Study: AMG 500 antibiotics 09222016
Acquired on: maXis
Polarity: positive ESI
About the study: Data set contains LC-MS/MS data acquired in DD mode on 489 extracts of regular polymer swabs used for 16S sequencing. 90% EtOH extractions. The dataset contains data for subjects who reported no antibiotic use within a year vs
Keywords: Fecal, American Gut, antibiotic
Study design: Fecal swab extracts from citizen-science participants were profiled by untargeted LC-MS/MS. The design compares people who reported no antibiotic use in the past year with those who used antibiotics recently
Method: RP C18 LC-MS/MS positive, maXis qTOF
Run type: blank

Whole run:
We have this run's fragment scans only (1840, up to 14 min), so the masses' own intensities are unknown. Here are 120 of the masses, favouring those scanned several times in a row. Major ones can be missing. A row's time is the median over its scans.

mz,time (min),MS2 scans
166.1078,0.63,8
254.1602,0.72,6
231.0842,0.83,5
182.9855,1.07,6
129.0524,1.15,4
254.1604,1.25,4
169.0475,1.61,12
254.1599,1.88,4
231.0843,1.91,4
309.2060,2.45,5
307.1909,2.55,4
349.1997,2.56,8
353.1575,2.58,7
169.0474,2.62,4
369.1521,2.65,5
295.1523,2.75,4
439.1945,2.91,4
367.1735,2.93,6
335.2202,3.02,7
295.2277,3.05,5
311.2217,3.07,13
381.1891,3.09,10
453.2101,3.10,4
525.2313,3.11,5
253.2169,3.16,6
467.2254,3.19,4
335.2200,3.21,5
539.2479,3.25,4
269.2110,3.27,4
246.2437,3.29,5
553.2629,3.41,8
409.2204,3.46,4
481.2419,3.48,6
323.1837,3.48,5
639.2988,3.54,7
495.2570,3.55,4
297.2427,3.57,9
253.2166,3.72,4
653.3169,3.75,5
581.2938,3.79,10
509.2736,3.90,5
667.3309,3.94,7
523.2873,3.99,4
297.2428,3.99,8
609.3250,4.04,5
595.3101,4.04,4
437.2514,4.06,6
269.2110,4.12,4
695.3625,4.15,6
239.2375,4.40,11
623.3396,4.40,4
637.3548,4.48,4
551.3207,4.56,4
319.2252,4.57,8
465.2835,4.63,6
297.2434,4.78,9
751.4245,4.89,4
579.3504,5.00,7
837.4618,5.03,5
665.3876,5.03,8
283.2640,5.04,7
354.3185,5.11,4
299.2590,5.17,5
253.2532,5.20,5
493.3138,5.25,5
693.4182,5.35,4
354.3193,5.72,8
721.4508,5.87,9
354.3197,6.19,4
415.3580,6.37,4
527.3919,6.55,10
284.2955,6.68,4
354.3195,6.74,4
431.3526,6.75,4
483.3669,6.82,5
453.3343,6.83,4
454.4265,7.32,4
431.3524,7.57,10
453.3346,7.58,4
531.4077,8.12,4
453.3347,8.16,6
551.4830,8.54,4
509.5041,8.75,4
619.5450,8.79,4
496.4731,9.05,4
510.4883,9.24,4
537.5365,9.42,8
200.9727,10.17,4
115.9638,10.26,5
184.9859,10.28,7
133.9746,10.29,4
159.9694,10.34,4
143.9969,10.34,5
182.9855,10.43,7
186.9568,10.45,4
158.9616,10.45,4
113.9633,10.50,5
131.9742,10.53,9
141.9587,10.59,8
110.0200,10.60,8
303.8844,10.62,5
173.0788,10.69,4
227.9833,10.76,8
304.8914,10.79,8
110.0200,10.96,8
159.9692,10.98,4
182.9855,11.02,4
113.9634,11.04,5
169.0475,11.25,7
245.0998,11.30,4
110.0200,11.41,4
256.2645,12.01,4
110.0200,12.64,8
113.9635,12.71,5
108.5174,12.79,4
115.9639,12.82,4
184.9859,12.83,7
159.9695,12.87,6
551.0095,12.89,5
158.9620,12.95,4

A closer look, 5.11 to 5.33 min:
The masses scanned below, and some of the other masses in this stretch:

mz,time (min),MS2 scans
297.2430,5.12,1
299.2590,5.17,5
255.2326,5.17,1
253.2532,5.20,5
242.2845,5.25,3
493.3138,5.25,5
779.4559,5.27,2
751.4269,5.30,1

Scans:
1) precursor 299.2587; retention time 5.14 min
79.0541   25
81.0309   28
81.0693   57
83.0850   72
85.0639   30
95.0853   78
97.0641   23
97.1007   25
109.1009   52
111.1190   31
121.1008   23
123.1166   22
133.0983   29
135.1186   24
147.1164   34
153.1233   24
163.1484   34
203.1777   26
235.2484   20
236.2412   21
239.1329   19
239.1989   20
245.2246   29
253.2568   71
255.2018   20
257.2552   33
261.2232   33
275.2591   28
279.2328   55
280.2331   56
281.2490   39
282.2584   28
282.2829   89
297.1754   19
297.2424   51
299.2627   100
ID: Mass differences fit H2O to 281.2490. Fragments with one fitting formula: 123.1166 C9H15+, 109.1009 C8H13+, 97.1007 C7H13+, 95.0853 C7H11+, 83.0850 C6H11+, 81.0693 C6H9+, 79.0541 C6H7+. Formula: undetermined. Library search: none.

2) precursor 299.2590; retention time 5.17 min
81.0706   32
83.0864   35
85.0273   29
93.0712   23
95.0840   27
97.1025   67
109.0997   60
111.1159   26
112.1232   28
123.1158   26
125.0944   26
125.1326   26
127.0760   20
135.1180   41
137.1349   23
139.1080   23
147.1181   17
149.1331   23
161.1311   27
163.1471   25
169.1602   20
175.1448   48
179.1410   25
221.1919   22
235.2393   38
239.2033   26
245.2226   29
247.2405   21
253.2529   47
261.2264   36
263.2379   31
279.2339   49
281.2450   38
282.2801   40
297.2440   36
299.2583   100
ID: Composition C18H35O3+; not identified further. This scan alone may not settle the call.

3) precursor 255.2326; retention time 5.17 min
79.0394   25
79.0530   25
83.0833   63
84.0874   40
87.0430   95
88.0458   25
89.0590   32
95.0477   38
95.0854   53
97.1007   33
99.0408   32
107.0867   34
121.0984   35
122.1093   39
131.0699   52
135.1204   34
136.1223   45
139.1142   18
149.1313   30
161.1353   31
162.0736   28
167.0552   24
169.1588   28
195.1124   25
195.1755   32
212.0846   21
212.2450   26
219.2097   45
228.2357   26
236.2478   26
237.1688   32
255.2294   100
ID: Fragments with one fitting formula: 97.1007 C7H13+, 95.0854 C7H11+, 89.0590 C4H9O2+, 87.0430 C4H7O2+. Often a marker: 89.0590 (polyethylene glycol unit); isomers are possible. Formula: undetermined. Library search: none.

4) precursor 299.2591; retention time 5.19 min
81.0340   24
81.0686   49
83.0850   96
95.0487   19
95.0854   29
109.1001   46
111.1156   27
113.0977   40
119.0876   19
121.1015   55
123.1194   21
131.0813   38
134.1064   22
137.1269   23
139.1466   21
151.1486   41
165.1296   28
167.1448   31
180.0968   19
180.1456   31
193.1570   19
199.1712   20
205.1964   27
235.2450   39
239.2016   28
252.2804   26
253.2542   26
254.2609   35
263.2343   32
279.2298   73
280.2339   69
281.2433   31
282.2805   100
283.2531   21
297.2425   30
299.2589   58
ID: Composition C18H35O3+; not identified further.

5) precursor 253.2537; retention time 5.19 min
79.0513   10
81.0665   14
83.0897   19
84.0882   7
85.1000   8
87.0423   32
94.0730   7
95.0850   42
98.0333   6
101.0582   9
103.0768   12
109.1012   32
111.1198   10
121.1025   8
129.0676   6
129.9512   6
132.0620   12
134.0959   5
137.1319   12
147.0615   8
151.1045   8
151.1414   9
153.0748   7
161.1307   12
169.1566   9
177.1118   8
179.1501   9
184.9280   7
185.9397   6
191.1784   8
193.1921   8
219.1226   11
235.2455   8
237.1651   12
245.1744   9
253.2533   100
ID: Ion formula probably C17H33O+.

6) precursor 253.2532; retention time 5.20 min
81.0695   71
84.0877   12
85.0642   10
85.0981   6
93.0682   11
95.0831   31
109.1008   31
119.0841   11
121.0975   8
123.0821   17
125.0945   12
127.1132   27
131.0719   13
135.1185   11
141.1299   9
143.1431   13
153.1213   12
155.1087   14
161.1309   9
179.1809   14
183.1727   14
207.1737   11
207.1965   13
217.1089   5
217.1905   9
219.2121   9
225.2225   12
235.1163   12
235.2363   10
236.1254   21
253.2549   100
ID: Mass differences fit C2H4 to 225.2225. Fragments with one fitting formula: 109.1008 C8H13+, 81.0695 C6H9+. Formula: undetermined. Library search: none.

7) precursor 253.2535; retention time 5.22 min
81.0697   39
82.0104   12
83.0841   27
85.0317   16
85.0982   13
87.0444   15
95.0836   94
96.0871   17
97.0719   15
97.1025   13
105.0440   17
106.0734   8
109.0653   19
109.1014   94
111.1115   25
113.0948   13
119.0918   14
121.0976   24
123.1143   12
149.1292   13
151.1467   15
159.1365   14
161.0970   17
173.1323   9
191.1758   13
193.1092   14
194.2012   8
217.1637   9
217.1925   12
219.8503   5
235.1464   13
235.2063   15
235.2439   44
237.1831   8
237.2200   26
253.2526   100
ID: Ion formula probably C17H33O+.

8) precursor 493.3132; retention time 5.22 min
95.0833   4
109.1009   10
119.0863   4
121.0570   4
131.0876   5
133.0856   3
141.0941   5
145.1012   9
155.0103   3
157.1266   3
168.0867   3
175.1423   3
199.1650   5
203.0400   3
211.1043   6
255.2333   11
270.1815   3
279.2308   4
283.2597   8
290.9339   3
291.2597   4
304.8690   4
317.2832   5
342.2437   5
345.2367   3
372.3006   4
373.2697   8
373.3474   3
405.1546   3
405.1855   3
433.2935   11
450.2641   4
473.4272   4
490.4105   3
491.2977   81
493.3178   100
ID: Mass differences fit C2H4O2 to 433.2935. Fragments with one fitting formula: 145.1012 C11H13+, 109.1009 C8H13+. Formula: undetermined. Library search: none.

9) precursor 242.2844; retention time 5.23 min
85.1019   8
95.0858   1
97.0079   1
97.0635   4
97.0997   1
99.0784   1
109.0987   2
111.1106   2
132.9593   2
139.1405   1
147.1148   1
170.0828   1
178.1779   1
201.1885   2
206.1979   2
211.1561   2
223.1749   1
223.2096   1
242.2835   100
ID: Composition C16H36N+; not identified further.

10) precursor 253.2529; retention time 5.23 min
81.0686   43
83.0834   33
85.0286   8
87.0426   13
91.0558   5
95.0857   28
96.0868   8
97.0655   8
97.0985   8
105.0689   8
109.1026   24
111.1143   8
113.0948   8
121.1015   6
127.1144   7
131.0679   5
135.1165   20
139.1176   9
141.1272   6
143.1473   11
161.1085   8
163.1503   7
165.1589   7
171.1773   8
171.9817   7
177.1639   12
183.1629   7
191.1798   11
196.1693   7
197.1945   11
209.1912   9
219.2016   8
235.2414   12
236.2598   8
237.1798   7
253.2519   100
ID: Composition C17H33O+; not identified further.

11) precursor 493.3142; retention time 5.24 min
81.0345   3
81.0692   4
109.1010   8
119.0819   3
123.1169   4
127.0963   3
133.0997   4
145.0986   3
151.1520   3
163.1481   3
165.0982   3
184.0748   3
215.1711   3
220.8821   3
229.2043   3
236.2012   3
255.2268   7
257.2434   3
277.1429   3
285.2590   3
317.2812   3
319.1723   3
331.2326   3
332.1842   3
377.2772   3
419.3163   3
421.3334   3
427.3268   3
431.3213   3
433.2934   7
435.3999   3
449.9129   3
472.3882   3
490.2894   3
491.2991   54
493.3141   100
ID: Mass differences fit C2H4O2 to 433.2934. Fragments with one fitting formula: 163.1481 C12H19+, 123.1169 C9H15+, 109.1010 C8H13+, 81.0692 C6H9+, 81.0345 C5H5O+. Formula: undetermined. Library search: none.

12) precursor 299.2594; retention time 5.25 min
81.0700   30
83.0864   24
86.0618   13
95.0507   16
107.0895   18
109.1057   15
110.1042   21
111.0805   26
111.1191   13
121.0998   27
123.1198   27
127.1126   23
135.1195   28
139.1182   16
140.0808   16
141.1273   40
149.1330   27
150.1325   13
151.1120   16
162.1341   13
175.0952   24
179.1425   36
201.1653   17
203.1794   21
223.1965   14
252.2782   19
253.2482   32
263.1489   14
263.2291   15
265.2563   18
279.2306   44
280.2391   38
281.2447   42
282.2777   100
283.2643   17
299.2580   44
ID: Ion formula probably C18H35O3+. Some main peaks are unassigned, so the spectrum may be mixed.

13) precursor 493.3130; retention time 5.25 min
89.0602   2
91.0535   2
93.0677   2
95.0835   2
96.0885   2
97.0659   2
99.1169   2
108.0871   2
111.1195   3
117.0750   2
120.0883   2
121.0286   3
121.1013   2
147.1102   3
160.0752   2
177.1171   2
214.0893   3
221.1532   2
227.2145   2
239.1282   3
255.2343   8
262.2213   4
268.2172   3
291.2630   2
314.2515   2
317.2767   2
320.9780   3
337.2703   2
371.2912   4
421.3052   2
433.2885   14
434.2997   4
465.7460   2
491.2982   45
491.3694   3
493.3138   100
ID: Fragments with one fitting formula: 99.1169 C7H15+, 91.0535 C7H7+. Formula: undetermined. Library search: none.

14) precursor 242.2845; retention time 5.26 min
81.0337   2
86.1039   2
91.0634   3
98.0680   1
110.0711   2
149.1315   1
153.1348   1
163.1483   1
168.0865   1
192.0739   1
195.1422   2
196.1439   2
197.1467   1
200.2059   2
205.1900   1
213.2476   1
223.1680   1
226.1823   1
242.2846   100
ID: Ion formula probably C16H36N+.

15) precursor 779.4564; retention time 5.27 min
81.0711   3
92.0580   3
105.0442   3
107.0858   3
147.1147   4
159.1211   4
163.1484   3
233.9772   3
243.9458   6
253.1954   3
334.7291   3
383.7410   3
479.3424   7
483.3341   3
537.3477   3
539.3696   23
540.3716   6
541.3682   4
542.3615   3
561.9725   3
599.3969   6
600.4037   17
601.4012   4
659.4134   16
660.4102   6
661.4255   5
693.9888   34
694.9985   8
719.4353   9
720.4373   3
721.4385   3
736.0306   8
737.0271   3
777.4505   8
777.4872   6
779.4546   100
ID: Mass differences fit C2H4O2 to 719.4353. Fragments with one fitting formula: 163.1484 C12H19+, 107.0858 C8H11+, 105.0442 C6H5N2+. Formula: undetermined. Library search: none.

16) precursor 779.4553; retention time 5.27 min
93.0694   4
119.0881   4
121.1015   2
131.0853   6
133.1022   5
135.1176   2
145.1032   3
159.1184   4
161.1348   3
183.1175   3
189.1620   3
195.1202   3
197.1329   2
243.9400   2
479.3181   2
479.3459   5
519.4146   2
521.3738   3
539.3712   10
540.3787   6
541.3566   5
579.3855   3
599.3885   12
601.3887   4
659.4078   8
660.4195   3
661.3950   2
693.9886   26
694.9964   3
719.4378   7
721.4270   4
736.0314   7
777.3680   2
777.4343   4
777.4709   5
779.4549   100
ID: Ion formula probably C40H68NaO13+.

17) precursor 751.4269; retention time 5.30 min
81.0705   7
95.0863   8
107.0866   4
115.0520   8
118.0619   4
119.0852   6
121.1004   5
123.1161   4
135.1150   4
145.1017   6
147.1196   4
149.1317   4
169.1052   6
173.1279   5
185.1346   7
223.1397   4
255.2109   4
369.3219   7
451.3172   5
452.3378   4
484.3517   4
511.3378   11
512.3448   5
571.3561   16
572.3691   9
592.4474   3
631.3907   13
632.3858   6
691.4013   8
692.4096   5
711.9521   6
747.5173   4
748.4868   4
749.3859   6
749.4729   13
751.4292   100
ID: Ion formula probably C40H63O13+. This scan alone may not settle the call.

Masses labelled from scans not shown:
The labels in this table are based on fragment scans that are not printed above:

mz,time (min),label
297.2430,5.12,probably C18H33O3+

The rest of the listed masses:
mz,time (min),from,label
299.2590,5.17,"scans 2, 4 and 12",probably C18H35O3+
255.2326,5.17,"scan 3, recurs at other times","unassigned (perhaps background, or a peak's tail)"
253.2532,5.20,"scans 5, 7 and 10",tentatively C17H33O+
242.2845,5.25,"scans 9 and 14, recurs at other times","probably C16H36N+ (perhaps background, or a peak's tail)"
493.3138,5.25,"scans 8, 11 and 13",unassigned
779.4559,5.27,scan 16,tentatively C40H68NaO13+
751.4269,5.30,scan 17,tentatively C40H63O13+